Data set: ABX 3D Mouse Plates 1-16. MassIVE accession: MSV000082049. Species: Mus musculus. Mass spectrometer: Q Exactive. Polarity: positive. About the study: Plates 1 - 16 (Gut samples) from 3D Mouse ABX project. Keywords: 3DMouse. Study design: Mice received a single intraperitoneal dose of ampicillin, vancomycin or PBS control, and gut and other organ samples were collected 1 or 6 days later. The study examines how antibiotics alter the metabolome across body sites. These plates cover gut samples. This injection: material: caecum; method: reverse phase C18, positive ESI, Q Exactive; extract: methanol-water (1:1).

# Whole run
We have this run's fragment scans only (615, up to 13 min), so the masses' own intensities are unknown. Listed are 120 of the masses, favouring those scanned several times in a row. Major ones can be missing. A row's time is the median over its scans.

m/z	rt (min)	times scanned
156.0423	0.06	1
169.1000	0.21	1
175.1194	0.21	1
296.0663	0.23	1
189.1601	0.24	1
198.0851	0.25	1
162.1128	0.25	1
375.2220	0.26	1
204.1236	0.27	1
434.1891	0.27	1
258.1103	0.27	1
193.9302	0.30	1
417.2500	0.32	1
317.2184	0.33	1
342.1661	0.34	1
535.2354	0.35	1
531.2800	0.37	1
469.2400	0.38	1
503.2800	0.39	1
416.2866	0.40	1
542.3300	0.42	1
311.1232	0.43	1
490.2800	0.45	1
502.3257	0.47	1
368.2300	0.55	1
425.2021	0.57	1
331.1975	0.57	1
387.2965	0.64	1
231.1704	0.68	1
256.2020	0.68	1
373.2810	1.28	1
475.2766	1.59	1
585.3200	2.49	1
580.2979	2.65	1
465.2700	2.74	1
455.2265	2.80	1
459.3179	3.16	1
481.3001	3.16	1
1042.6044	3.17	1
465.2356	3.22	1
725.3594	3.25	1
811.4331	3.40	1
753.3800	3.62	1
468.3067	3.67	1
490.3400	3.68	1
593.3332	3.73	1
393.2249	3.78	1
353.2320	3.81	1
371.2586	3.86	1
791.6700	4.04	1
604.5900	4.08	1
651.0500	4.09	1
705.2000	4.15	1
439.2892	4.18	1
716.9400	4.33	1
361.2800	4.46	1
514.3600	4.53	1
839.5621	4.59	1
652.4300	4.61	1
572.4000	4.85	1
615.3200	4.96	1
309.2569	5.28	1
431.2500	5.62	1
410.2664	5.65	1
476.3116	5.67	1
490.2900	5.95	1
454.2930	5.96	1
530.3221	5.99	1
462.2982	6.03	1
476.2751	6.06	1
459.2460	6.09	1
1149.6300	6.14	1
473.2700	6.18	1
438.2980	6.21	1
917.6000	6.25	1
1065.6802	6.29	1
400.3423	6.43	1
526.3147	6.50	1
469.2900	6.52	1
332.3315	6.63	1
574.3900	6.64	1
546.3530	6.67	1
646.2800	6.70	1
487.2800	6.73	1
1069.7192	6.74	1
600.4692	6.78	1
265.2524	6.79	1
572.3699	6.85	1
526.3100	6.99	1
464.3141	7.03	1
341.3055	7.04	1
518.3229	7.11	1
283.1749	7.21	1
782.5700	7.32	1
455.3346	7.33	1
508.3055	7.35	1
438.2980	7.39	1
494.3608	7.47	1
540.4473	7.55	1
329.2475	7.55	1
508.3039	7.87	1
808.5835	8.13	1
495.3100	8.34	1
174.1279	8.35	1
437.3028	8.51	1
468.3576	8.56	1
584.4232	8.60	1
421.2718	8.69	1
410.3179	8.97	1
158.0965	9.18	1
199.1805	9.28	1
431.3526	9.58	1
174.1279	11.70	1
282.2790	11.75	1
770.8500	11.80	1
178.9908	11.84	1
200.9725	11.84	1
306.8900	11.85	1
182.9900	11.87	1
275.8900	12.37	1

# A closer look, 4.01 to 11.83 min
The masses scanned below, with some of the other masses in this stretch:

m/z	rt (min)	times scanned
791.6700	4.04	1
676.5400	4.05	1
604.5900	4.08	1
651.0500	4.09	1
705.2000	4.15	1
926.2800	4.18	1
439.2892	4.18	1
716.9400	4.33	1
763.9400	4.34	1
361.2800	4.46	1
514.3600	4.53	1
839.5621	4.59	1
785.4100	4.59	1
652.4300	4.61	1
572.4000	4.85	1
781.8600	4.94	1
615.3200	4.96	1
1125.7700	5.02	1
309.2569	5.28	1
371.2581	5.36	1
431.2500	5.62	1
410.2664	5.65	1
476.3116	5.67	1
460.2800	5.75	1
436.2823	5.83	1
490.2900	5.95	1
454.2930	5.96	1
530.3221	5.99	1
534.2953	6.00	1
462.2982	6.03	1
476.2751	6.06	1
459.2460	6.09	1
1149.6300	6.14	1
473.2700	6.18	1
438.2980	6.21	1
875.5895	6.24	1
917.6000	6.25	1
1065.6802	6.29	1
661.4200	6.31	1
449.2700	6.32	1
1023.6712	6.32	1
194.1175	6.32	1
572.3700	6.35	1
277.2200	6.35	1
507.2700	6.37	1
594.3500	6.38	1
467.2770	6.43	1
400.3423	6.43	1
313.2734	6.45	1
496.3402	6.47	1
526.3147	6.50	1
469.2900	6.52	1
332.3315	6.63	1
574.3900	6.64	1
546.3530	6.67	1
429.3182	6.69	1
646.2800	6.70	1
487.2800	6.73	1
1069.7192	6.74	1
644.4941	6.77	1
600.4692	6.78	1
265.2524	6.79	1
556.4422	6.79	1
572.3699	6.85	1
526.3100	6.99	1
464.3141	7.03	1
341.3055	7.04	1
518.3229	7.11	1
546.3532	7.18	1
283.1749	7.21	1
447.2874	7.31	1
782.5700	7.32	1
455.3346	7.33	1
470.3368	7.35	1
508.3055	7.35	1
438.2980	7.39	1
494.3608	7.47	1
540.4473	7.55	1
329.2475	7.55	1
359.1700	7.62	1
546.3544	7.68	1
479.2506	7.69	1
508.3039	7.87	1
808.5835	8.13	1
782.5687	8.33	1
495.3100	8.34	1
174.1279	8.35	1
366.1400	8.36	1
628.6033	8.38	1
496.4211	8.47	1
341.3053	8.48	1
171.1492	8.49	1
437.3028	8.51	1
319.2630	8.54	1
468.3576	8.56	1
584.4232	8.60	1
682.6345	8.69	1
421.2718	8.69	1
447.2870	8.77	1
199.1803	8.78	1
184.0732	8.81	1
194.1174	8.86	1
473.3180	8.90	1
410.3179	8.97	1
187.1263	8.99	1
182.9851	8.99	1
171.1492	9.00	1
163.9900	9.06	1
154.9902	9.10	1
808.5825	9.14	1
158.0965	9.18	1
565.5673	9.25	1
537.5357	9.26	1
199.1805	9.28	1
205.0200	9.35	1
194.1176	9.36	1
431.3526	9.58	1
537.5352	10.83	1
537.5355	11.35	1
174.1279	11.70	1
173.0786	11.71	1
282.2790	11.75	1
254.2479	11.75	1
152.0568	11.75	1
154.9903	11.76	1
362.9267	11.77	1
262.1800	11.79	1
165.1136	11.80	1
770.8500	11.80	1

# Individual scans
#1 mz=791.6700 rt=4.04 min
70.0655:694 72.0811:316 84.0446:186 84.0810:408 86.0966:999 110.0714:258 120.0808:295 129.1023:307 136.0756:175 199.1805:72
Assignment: Low-mass fragments fit 136.0756 C8H10NO+, 129.1023 C6H13N2O+, 120.0808 C8H10N+, 110.0714 C5H8N3+, 86.0966 C5H12N+, 84.0810 C5H10N+, 84.0446 C4H6NO+, 72.0811 C4H10N+, 70.0655 C4H8N+. Commonly read as 136.0756 (tyrosine immonium), 120.0808 (phenylalanine immonium), 110.0714 (histidine immonium), though other structures fit.

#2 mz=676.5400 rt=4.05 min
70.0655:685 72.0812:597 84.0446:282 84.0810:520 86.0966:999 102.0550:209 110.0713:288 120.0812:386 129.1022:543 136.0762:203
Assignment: Low-mass fragments fit 136.0762 C8H10NO+, 129.1022 C6H13N2O+, 120.0812 C8H10N+, 110.0713 C5H8N3+, 102.0550 C4H8NO2+, 86.0966 C5H12N+, 84.0810 C5H10N+, 84.0446 C4H6NO+, 72.0812 C4H10N+, 70.0655 C4H8N+. Commonly read as 136.0762 (tyrosine immonium), 120.0812 (phenylalanine immonium), 110.0713 (histidine immonium), though other structures fit.

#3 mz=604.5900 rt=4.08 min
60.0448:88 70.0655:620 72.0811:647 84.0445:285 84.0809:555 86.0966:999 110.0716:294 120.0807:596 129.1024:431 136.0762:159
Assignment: Low-mass fragments fit 136.0762 C8H10NO+, 129.1024 C6H13N2O+, 120.0807 C8H10N+, 110.0716 C5H8N3+, 86.0966 C5H12N+, 84.0809 C5H10N+, 84.0445 C4H6NO+, 72.0811 C4H10N+, 70.0655 C4H8N+, 60.0448 C2H6NO+. Commonly read as 136.0762 (tyrosine immonium), 120.0807 (phenylalanine immonium), 110.0716 (histidine immonium), though other structures fit.

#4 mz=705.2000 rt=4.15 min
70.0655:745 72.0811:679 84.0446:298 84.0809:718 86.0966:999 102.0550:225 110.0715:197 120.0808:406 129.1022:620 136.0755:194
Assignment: Low-mass fragments fit 136.0755 C8H10NO+, 129.1022 C6H13N2O+, 120.0808 C8H10N+, 110.0715 C5H8N3+, 102.0550 C4H8NO2+, 86.0966 C5H12N+, 84.0809 C5H10N+, 84.0446 C4H6NO+, 72.0811 C4H10N+, 70.0655 C4H8N+. Commonly read as 136.0755 (tyrosine immonium), 120.0808 (phenylalanine immonium), 110.0715 (histidine immonium), though other structures fit.

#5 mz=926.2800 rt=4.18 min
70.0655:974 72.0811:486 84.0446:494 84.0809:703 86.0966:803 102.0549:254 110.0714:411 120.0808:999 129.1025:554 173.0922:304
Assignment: Low-mass fragments fit 173.0922 C7H13N2O3+, 129.1025 C6H13N2O+, 120.0808 C8H10N+, 110.0714 C5H8N3+, 102.0549 C4H8NO2+, 86.0966 C5H12N+, 84.0809 C5H10N+, 84.0446 C4H6NO+, 72.0811 C4H10N+, 70.0655 C4H8N+. Commonly read as 120.0808 (phenylalanine immonium), 110.0714 (histidine immonium), 86.0966 (leucine or isoleucine immonium), though other structures fit.

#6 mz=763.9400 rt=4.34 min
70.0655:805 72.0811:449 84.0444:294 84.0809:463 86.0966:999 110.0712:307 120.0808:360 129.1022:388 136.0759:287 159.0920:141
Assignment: Low-mass fragments fit 159.0920 C10H11N2+, 136.0759 C8H10NO+, 129.1022 C6H13N2O+, 120.0808 C8H10N+, 110.0712 C5H8N3+, 86.0966 C5H12N+, 84.0809 C5H10N+, 84.0444 C4H6NO+, 72.0811 C4H10N+, 70.0655 C4H8N+. Commonly read as 136.0759 (tyrosine immonium), 120.0808 (phenylalanine immonium), 110.0712 (histidine immonium), though other structures fit.

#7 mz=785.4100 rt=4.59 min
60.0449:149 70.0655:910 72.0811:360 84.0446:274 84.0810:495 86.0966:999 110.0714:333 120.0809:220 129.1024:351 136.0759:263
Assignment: Low-mass fragments fit 136.0759 C8H10NO+, 129.1024 C6H13N2O+, 120.0809 C8H10N+, 110.0714 C5H8N3+, 86.0966 C5H12N+, 84.0810 C5H10N+, 84.0446 C4H6NO+, 72.0811 C4H10N+, 70.0655 C4H8N+, 60.0449 C2H6NO+. Commonly read as 136.0759 (tyrosine immonium), 120.0809 (phenylalanine immonium), 110.0714 (histidine immonium), though other structures fit.

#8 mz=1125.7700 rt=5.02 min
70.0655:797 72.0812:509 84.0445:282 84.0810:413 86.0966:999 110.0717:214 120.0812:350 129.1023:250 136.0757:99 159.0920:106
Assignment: Low-mass fragments fit 159.0920 C10H11N2+, 136.0757 C8H10NO+, 129.1023 C6H13N2O+, 120.0812 C8H10N+, 110.0717 C5H8N3+, 86.0966 C5H12N+, 84.0810 C5H10N+, 84.0445 C4H6NO+, 72.0812 C4H10N+, 70.0655 C4H8N+. Commonly read as 120.0812 (phenylalanine immonium), 110.0717 (histidine immonium), 86.0966 (leucine or isoleucine immonium), though other structures fit.

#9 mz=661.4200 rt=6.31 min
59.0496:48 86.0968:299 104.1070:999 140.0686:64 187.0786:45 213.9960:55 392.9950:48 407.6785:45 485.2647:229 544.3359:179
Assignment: Low-mass fragments fit 104.1070 C5H14NO+, 86.0968 C5H12N+. Commonly read as 104.1070 (choline), 86.0968 (leucine or isoleucine immonium), though other structures fit.

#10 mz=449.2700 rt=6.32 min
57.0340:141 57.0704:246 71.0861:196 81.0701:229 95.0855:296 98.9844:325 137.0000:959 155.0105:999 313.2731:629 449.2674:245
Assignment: Low-mass fragments fit 95.0855 C7H11+, 81.0701 C6H9+, 71.0861 C5H11+, 57.0704 C4H9+, 57.0340 C3H5O+.

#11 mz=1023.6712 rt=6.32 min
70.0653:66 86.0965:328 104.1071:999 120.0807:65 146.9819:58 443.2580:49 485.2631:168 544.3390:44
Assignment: Low-mass fragments fit 120.0807 C8H10N+, 104.1071 C5H14NO+, 86.0965 C5H12N+, 70.0653 C4H8N+. Commonly read as 104.1071 (choline), 86.0965 (leucine or isoleucine immonium), though other structures fit.

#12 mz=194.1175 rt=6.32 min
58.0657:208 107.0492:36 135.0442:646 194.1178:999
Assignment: [M]+ of C11H16NO2; best candidate, uncertain: (4-carboxyphenyl)methyl-trimethylazanium, C[N+](C)(C)Cc1ccc(C(=O)O)cc1.
Possible structures for C11H16NO2 [M]+ (probability):
  (4-carboxyphenyl)methyl-trimethylazanium, C[N+](C)(C)Cc1ccc(C(=O)O)cc1, p=58%
  (3-carboxyphenyl)methyl-trimethylazanium, C[N+](C)(C)Cc1cccc(C(=O)O)c1, p=6%
  other, p=36%
Fragment ions:
  m/z 58.0657 C3H8N+
  m/z 107.0492 C7H7O+
  m/z 135.0442 C8H7O2+
  m/z 194.1178 precursor

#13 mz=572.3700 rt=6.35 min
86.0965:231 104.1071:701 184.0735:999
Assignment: Lipid: LPC 22:4 (C30H54NO7P, [M+H]+). Double-bond position and branching are not determined.
Fragment ions:
  m/z 86.0965 C5H12N+
  m/z 104.1071 C5H14NO+
  m/z 184.0735 C5H15NO4P+

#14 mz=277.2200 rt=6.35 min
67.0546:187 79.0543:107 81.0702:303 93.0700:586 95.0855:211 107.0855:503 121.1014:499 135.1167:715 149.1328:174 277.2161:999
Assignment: Candidate ion formulas, none certain: C15H33O2S+ 0.24. Low-mass fragments fit 67.0546 C5H7+.

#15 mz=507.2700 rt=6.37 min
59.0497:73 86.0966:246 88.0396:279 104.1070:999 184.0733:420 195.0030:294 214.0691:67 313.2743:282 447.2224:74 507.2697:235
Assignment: Low-mass fragments fit 104.1070 C5H14NO+, 88.0396 C3H6NO2+, 86.0966 C5H12N+, 59.0497 C3H7O+. Commonly read as 104.1070 (choline), though other structures fit.

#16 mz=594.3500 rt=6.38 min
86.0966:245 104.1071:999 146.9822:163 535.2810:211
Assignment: Comes out with scan 13, and the two masses fit one molecule, C30H54NO7P, as [M+H]+ there and [M+Na]+ here. Tentatively the lipid LPC 22:4 (C30H54NO7P, [M+Na]+).
Fragment ions:
  m/z 86.0966 C5H12N+
  m/z 104.1071 C5H14NO+
  m/z 146.9822 C2H5NaO4P+
  m/z 535.2810 C27H45NaO7P+

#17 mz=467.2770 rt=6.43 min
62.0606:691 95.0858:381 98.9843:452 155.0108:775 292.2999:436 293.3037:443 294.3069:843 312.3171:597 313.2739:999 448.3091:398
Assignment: Tentative composition C22H44O8P+. This scan alone may not settle the call.
Fragment ions:
  m/z 95.0858 C7H11+
  m/z 98.9843 H4O4P+
  m/z 155.0108 C3H8O5P+
  m/z 313.2739 C19H37O3+

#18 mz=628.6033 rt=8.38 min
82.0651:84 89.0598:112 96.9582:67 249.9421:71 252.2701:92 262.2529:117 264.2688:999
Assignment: [M+H-H2O]+ of Cer 18:1;O2/24:2, C42H79NO3 (rule-based lipid annotation). Double-bond positions are not determined.
Fragment ions:
  m/z 82.0651 C5H8N+
  m/z 262.2529 C18H32N+
  m/z 264.2688 C18H34N+

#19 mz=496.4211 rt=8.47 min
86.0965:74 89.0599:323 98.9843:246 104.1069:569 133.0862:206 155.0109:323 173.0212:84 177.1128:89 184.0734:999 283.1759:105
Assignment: Low-mass fragments fit 133.0862 C6H13O3+, 104.1069 C5H14NO+, 89.0599 C4H9O2+, 86.0965 C5H12N+. Commonly read as 133.0862 (polyethylene glycol unit), 104.1069 (choline), 89.0599 (polyethylene glycol unit), though other structures fit.

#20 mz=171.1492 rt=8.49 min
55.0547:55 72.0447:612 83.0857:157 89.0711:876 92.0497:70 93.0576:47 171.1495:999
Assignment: Likely formula C9H18N2O ([M+H]+, ion C9H19N2O+).
Possible structures for C9H18N2O [M+H]+ (probability):
  3-Cyclohexyl-1,1-dimethylurea, CN(C)C(=O)NC1CCCCC1, p=28%
  other, p=72%
Fragment ions:
  m/z 55.0547 C4H7+
  m/z 72.0447 C3H6NO+
  m/z 83.0857 C6H11+
  m/z 89.0711 C3H9N2O+
  m/z 92.0497 C6H6N+
  m/z 171.1495 precursor

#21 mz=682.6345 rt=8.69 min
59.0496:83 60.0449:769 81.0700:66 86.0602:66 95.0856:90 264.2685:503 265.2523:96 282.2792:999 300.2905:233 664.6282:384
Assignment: Likely formula C42H83NO5 ([M+H]+, ion C42H84NO5+). Likely class: Sphingolipids.
Fragment ions:
  m/z 59.0496 C3H7O+
  m/z 60.0449 C2H6NO+
  m/z 81.0700 C6H9+
  m/z 86.0602 C4H8NO+
  m/z 95.0856 C7H11+
  m/z 264.2685 C18H34N+
  m/z 265.2523 C18H33O+
  m/z 282.2792 C18H36NO+
  m/z 300.2905 C18H38NO2+

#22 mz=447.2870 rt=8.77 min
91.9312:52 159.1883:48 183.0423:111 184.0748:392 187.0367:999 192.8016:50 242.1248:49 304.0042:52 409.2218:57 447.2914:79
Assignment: No confident match or formula.

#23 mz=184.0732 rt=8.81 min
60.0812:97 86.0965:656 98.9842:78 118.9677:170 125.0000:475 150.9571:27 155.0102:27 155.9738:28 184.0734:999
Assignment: Composition C5H15NO4P+; not identified further.
Possible structures for C5H14NO4P [M]+ (probability):
  Phosphocholine, C[N+](C)(C)CCOP(=O)([O-])O, p=47%
  other, p=53%
Fragment ions:
  m/z 60.0812 C3H10N+
  m/z 86.0965 C5H12N+
  m/z 98.9842 H4O4P+
  m/z 125.0000 C2H6O4P+
  m/z 184.0734 precursor

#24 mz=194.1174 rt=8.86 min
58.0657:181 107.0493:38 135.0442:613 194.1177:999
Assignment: [M]+ of C11H16NO2; best candidate, uncertain: (4-carboxyphenyl)methyl-trimethylazanium, C[N+](C)(C)Cc1ccc(C(=O)O)cc1.
Possible structures for C11H16NO2 [M]+ (probability):
  (4-carboxyphenyl)methyl-trimethylazanium, C[N+](C)(C)Cc1ccc(C(=O)O)cc1, p=58%
  (3-carboxyphenyl)methyl-trimethylazanium, C[N+](C)(C)Cc1cccc(C(=O)O)c1, p=6%
  other, p=36%
Fragment ions:
  m/z 58.0657 C3H8N+
  m/z 107.0493 C7H7O+
  m/z 135.0442 C8H7O2+
  m/z 194.1177 precursor

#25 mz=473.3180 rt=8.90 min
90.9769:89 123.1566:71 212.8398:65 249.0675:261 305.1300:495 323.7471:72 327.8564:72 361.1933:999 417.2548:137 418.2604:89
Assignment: Likely formula C29H45O3P ([M+H]+, ion C29H46O3P+). Likely class: Benzene and substituted derivatives.
Possible structures for C29H45O3P [M+H]+ (probability):
  CC(C)(C)c1ccc(OP(C)(=O)Oc2ccc(C(C)(C)C)cc2C(C)(C)C)c(C(C)(C)C)c1, p=25%
  bis(2,4-ditert-butylphenyl) methyl phosphite, COP(Oc1ccc(C(C)(C)C)cc1C(C)(C)C)Oc1ccc(C(C)(C)C)cc1C(C)(C)C, p=14%
  Cc1cc(C(C)(C)C)c(OP(O)Oc2ccc(C(C)(C)C)cc2C(C)(C)C)c(C(C)(C)C)c1, p=11%
  other, p=50%
Fragment ions:
  m/z 249.0675 C13H14O3P+
  m/z 305.1300 C17H22O3P+
  m/z 361.1933 C21H30O3P+
  m/z 417.2548 C25H38O3P+

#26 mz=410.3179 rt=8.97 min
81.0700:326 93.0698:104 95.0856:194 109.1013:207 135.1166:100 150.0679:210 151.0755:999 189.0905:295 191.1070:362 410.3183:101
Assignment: Precursor ion composition C28H42O2+; no structure assigned.
Fragment ions:
  m/z 81.0700 C6H9+
  m/z 93.0698 C7H9+
  m/z 95.0856 C7H11+
  m/z 109.1013 C8H13+
  m/z 135.1166 C10H15+
  m/z 150.0679 C9H10O2+•
  m/z 151.0755 C9H11O2+
  m/z 189.0905 C12H13O2+
  m/z 191.1070 C12H15O2+
  m/z 410.3183 precursor

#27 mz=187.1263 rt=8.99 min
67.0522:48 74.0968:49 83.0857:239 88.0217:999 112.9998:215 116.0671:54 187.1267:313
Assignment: [M+H]+ of C9H18N2S; best candidate, uncertain: 3-cyclohexyl-1,1-dimethylthiourea, CN(C)C(=S)NC1CCCCC1.
Possible structures for C9H18N2S [M+H]+ (probability):
  3-cyclohexyl-1,1-dimethylthiourea, CN(C)C(=S)NC1CCCCC1, p=59%
  other, p=41%
Fragment ions:
  m/z 74.0968 C4H12N+
  m/z 83.0857 C6H11+
  m/z 88.0217 C3H6NS+
  m/z 187.1267 precursor

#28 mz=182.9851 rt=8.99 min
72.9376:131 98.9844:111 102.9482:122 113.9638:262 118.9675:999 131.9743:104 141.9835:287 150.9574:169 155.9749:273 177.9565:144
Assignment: Likely inorganic or metal-containing ion.

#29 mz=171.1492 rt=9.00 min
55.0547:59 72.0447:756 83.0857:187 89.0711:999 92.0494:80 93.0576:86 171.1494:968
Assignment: [M+H]+ of C9H18N2O; best candidate, uncertain: 3-Cyclohexyl-1,1-dimethylurea, CN(C)C(=O)NC1CCCCC1.
Possible structures for C9H18N2O [M+H]+ (probability):
  3-Cyclohexyl-1,1-dimethylurea, CN(C)C(=O)NC1CCCCC1, p=58%
  other, p=42%
Fragment ions:
  m/z 55.0547 C4H7+
  m/z 72.0447 C3H6NO+
  m/z 83.0857 C6H11+
  m/z 89.0711 C3H9N2O+
  m/z 92.0494 C6H6N+
  m/z 171.1494 precursor

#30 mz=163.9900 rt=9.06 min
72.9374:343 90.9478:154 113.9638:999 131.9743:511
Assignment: Likely inorganic or metal-containing ion.

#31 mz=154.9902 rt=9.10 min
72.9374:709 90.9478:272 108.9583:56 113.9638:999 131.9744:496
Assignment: Likely inorganic or metal-containing ion.

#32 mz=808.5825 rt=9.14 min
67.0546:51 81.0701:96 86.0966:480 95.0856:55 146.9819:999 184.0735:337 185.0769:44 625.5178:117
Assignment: Likely formula C44H84NO8P ([M+Na]+, ion C44H84NNaO8P+). Likely class: Glycerophospholipids.
Fragment ions:
  m/z 67.0546 C5H7+
  m/z 81.0701 C6H9+
  m/z 86.0966 C5H12N+
  m/z 95.0856 C7H11+
  m/z 146.9819 C2H5NaO4P+

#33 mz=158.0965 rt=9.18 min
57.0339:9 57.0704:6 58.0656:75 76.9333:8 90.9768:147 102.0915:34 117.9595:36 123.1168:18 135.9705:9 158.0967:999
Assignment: Low-mass fragments fit 58.0656 C3H8N+.

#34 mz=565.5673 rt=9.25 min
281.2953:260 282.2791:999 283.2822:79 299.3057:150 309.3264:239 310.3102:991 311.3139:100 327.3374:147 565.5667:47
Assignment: Likely N-[2-(hexadecanoylamino)ethyl]octadecanamide, CCCCCCCCCCCCCCCCCC(=O)NCCNC(=O)CCCCCCCCCCCCCCC or a close isomer (C36H72N2O2, [M+H]+). Likely class: Fatty Acyls.
Fragment ions:
  m/z 281.2953 C18H37N2+
  m/z 282.2791 C18H36NO+
  m/z 299.3057 C18H39N2O+
  m/z 309.3264 C20H41N2+
  m/z 310.3102 C20H40NO+
  m/z 327.3374 C20H43N2O+
  m/z 565.5667 precursor

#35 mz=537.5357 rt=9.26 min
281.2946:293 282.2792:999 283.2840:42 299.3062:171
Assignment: Tentatively N-[2-(hexadecanoylamino)ethyl]hexadecanamide, CCCCCCCCCCCCCCCC(=O)NCCNC(=O)CCCCCCCCCCCCCCC or a related isomer (C34H68N2O2, [M+H]+). Likely class: Fatty Acyls.
Possible structures for C34H68N2O2 [M+H]+ (probability):
  N-[2-(hexadecanoylamino)ethyl]hexadecanamide, CCCCCCCCCCCCCCCC(=O)NCCNC(=O)CCCCCCCCCCCCCCC, p=39%
  other, p=61%
Fragment ions:
  m/z 281.2946 C18H37N2+
  m/z 282.2792 C18H36NO+
  m/z 299.3062 C18H39N2O+

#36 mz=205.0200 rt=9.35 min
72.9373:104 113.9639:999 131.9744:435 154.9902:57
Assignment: Likely inorganic or metal-containing ion.

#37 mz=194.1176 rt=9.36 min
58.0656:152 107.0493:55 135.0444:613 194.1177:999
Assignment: [M]+ of C11H16NO2; best candidate, uncertain: (4-carboxyphenyl)methyl-trimethylazanium, C[N+](C)(C)Cc1ccc(C(=O)O)cc1.
Possible structures for C11H16NO2 [M]+ (probability):
  (4-carboxyphenyl)methyl-trimethylazanium, C[N+](C)(C)Cc1ccc(C(=O)O)cc1, p=58%
  (3-carboxyphenyl)methyl-trimethylazanium, C[N+](C)(C)Cc1cccc(C(=O)O)c1, p=6%
  other, p=36%
Fragment ions:
  m/z 58.0656 C3H8N+
  m/z 107.0493 C7H7O+
  m/z 135.0444 C8H7O2+
  m/z 194.1177 precursor

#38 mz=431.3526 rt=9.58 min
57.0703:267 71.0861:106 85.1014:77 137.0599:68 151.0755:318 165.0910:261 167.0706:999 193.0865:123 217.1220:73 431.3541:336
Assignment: Tentative composition C28H47O3+.
Fragment ions:
  m/z 57.0703 C4H9+
  m/z 71.0861 C5H11+
  m/z 85.1014 C6H13+
  m/z 137.0599 C8H9O2+
  m/z 151.0755 C9H11O2+
  m/z 165.0910 C10H13O2+
  m/z 167.0706 C9H11O3+
  m/z 193.0865 C11H13O3+
  m/z 217.1220 C14H17O2+
  m/z 431.3541 precursor

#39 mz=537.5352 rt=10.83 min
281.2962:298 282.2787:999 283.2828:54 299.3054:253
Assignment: Tentatively N-[2-(hexadecanoylamino)ethyl]hexadecanamide, CCCCCCCCCCCCCCCC(=O)NCCNC(=O)CCCCCCCCCCCCCCC or a related isomer (C34H68N2O2, [M+H]+). Likely class: Fatty Acyls.
Fragment ions:
  m/z 281.2962 C18H37N2+
  m/z 282.2787 C18H36NO+
  m/z 299.3054 C18H39N2O+

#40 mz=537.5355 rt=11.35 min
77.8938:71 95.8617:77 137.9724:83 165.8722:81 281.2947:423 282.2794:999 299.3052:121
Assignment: Tentatively N-[2-(hexadecanoylamino)ethyl]hexadecanamide, CCCCCCCCCCCCCCCC(=O)NCCNC(=O)CCCCCCCCCCCCCCC or a related isomer (C34H68N2O2, [M+H]+). Likely class: Fatty Acyls.
Fragment ions:
  m/z 281.2947 C18H37N2+
  m/z 282.2794 C18H36NO+
  m/z 299.3052 C18H39N2O+

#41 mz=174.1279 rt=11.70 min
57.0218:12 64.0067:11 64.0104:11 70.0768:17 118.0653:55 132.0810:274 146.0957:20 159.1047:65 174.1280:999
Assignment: [M+H]+ of C12H15N; best candidate, uncertain: 2,2,4-Trimethyl-1,2-dihydroquinoline, CC1=CC(C)(C)Nc2ccccc21.
Possible structures for C12H15N [M+H]+ (probability):
  2,2,4-Trimethyl-1,2-dihydroquinoline, CC1=CC(C)(C)Nc2ccccc21, p=56%
  other, p=44%
Fragment ions:
  m/z 118.0653 C8H8N+
  m/z 132.0810 C9H10N+
  m/z 146.0957 C10H12N+
  m/z 159.1047 C11H13N+•
  m/z 174.1280 precursor

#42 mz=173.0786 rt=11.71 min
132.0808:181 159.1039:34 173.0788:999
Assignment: Likely inorganic or metal-containing ion. This scan alone may not settle the call.

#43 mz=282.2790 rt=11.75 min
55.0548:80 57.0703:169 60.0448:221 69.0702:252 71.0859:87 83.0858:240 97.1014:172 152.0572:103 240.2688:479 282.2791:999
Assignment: Composition C18H36NO+; not identified further.
Possible structures (probability):
  N-[(E)-hexadec-2-enyl]acetamide, CCCCCCCCCCCCCC=CCNC(C)=O as [M+H]+, p=44%
  N-[(2S,3R)-3-hydroxyhexadecan-2-yl]acetamide, CCCCCCCCCCCCCC(O)C(C)NC(C)=O as [M+H-H2O]+, p=8%
  other, p=48%
Fragment ions:
  m/z 55.0548 C4H7+
  m/z 57.0703 C4H9+
  m/z 60.0448 C2H6NO+
  m/z 69.0702 C5H9+
  m/z 71.0859 C5H11+
  m/z 83.0858 C6H11+
  m/z 97.1014 C7H13+
  m/z 240.2688 C16H34N+
  m/z 282.2791 precursor

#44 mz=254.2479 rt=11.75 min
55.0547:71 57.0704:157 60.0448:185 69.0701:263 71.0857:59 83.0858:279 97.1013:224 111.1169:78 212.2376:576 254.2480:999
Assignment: Composition C16H32NO+; not identified further.
Fragment ions:
  m/z 55.0547 C4H7+
  m/z 57.0704 C4H9+
  m/z 60.0448 C2H6NO+
  m/z 69.0701 C5H9+
  m/z 71.0857 C5H11+
  m/z 83.0858 C6H11+
  m/z 97.1013 C7H13+
  m/z 111.1169 C8H15+
  m/z 212.2376 C14H30N+
  m/z 254.2480 precursor

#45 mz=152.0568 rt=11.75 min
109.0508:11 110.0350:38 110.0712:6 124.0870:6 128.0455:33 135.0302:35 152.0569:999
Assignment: Composition C5H6N5O+; not identified further. Likely class: Imidazopyrimidines.
Fragment ions:
  m/z 109.0508 C4H5N4+
  m/z 110.0350 C4H4N3O+
  m/z 135.0302 C5H3N4O+
  m/z 152.0569 precursor

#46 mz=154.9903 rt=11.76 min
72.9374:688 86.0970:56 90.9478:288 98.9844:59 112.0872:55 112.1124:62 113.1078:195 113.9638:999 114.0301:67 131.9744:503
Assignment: Likely inorganic or metal-containing ion.

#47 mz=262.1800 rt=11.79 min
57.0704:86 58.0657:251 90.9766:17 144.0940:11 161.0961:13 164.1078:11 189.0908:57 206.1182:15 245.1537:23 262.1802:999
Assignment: Composition C16H24NO2+; not identified further.
Fragment ions:
  m/z 57.0704 C4H9+
  m/z 58.0657 C3H8N+
  m/z 161.0961 C11H13O+
  m/z 164.1078 C10H14NO+
  m/z 189.0908 C12H13O2+
  m/z 206.1182 C12H16NO2+
  m/z 245.1537 C16H21O2+
  m/z 262.1802 precursor

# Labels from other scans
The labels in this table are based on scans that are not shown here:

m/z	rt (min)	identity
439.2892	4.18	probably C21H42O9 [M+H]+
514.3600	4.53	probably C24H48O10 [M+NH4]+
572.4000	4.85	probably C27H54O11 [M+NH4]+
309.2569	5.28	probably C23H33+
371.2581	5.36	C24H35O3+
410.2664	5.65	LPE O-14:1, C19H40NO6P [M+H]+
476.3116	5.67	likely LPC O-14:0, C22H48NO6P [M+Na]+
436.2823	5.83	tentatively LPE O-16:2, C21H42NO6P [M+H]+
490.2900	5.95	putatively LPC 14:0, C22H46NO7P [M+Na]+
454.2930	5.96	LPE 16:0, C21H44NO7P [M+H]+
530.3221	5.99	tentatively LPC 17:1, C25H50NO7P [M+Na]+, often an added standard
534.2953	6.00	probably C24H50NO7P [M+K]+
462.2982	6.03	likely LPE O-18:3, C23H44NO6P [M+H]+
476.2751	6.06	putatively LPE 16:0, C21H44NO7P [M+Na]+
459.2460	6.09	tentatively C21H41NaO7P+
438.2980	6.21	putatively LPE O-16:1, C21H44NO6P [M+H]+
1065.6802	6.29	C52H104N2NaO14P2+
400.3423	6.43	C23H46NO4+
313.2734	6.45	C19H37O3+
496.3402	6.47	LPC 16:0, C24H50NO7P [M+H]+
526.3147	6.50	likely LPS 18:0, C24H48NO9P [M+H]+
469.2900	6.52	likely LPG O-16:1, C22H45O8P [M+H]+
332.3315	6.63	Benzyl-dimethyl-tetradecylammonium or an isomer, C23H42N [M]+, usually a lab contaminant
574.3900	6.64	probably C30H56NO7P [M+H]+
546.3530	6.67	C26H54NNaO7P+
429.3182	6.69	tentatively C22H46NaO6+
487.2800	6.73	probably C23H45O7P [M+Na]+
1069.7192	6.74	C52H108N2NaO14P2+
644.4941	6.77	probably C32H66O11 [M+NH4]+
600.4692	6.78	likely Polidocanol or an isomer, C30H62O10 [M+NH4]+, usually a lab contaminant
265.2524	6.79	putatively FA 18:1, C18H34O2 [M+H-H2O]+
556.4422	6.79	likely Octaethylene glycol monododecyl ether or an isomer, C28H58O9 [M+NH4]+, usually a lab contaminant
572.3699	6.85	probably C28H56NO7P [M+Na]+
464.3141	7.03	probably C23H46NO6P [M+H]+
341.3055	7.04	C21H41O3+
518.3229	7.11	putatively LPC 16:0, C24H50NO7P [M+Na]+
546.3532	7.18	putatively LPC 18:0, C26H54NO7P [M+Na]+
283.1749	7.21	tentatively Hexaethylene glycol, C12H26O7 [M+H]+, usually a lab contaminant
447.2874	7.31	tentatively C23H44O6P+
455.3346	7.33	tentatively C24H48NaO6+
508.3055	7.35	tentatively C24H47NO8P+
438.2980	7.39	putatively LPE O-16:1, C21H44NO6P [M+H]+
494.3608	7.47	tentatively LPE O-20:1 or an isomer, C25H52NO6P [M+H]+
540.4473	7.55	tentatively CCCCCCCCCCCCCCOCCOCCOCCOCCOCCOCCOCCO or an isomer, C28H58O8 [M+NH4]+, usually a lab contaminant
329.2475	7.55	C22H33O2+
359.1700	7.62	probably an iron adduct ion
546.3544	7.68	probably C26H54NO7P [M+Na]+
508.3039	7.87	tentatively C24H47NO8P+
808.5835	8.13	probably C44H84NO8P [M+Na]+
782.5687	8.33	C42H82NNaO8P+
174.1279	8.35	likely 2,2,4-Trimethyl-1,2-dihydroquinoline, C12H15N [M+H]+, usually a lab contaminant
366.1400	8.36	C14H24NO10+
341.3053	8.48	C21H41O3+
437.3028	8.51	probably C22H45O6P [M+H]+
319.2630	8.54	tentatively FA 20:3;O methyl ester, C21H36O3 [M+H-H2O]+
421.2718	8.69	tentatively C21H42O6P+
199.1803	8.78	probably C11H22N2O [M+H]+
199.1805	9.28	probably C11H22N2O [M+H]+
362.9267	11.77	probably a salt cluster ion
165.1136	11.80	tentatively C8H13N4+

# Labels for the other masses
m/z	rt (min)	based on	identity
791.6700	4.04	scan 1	unlabelled
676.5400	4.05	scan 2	unlabelled
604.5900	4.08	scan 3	unlabelled
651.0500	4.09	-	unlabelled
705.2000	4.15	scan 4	unlabelled
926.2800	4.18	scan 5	unlabelled
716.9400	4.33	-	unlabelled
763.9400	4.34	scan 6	unlabelled
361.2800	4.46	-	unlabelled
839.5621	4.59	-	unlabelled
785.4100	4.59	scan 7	unlabelled
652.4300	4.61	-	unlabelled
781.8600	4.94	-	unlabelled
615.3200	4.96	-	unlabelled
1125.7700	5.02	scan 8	unlabelled
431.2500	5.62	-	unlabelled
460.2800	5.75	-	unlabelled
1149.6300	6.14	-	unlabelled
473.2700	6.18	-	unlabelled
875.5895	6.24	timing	probably [2M+H]+ of the molecule that gives 438.2980 (putatively LPE O-16:1)
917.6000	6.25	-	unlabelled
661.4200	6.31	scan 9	unlabelled
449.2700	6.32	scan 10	unlabelled
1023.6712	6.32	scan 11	unlabelled
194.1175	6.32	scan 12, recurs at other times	tentatively (4-carboxyphenyl)methyl-trimethylazanium, C11H16NO2 [M]+, usually a lab contaminant (perhaps background, or a peak's tail)
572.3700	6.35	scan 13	LPC 22:4, C30H54NO7P [M+H]+
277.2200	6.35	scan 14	unlabelled
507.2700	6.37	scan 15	unlabelled
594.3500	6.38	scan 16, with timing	probably [M+Na]+ of the molecule that gives 572.3700 (LPC 22:4)
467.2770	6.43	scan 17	tentatively C22H44O8P+
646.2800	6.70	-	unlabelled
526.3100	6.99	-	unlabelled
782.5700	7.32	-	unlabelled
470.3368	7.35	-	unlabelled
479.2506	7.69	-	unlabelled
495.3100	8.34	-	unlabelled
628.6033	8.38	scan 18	Cer 18:1;O2/24:2, C42H79NO3 [M+H-H2O]+
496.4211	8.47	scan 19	unlabelled
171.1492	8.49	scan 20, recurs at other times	probably C9H18N2O [M+H]+ (perhaps background, or a peak's tail)
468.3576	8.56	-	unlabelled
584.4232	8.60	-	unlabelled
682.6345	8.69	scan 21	probably C42H83NO5 [M+H]+
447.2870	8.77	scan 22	unlabelled
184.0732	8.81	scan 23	C5H15NO4P+
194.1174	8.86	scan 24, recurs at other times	tentatively (4-carboxyphenyl)methyl-trimethylazanium, C11H16NO2 [M]+, usually a lab contaminant (perhaps background, or a peak's tail)
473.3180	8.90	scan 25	probably C29H45O3P [M+H]+
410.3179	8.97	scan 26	C28H42O2+
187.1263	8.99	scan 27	tentatively 3-cyclohexyl-1,1-dimethylthiourea, C9H18N2S [M+H]+
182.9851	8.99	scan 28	probably an inorganic or metal-containing ion
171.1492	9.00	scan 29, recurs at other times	tentatively 3-Cyclohexyl-1,1-dimethylurea, C9H18N2O [M+H]+ (perhaps background, or a peak's tail)
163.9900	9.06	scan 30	probably an inorganic or metal-containing ion
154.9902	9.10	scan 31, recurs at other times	probably an inorganic or metal-containing ion (perhaps background, or a peak's tail)
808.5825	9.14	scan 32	probably C44H84NO8P [M+Na]+
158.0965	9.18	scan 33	unlabelled
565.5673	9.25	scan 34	likely N-[2-(hexadecanoylamino)ethyl]octadecanamide or an isomer, C36H72N2O2 [M+H]+, usually a lab contaminant
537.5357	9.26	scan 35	tentatively N-[2-(hexadecanoylamino)ethyl]hexadecanamide or an isomer, C34H68N2O2 [M+H]+, usually a lab contaminant
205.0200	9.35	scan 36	probably an inorganic or metal-containing ion
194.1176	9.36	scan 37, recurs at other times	tentatively (4-carboxyphenyl)methyl-trimethylazanium, C11H16NO2 [M]+, usually a lab contaminant (perhaps background, or a peak's tail)
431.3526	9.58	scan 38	tentatively C28H47O3+
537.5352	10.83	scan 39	tentatively N-[2-(hexadecanoylamino)ethyl]hexadecanamide or an isomer, C34H68N2O2 [M+H]+, usually a lab contaminant
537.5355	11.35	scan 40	tentatively N-[2-(hexadecanoylamino)ethyl]hexadecanamide or an isomer, C34H68N2O2 [M+H]+, usually a lab contaminant
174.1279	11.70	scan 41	tentatively 2,2,4-Trimethyl-1,2-dihydroquinoline, C12H15N [M+H]+, usually a lab contaminant
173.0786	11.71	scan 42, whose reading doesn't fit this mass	unlabelled
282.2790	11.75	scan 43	C18H36NO+
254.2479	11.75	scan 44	C16H32NO+
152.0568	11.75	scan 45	C5H6N5O+
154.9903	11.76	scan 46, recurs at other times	probably an inorganic or metal-containing ion (perhaps background, or a peak's tail)
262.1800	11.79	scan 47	C16H24NO2+
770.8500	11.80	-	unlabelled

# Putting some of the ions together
- At 6.21 min, 2 masses probably come from one molecule, putatively LPE O-16:1 (C21H44NO6P): 438.2980 [M+H]+ and 875.5895 [2M+H]+.
- At 6.35 min, 2 masses probably come from one molecule, LPC 22:4 (C30H54NO7P): 572.3700 [M+H]+ and 594.3500 [M+Na]+.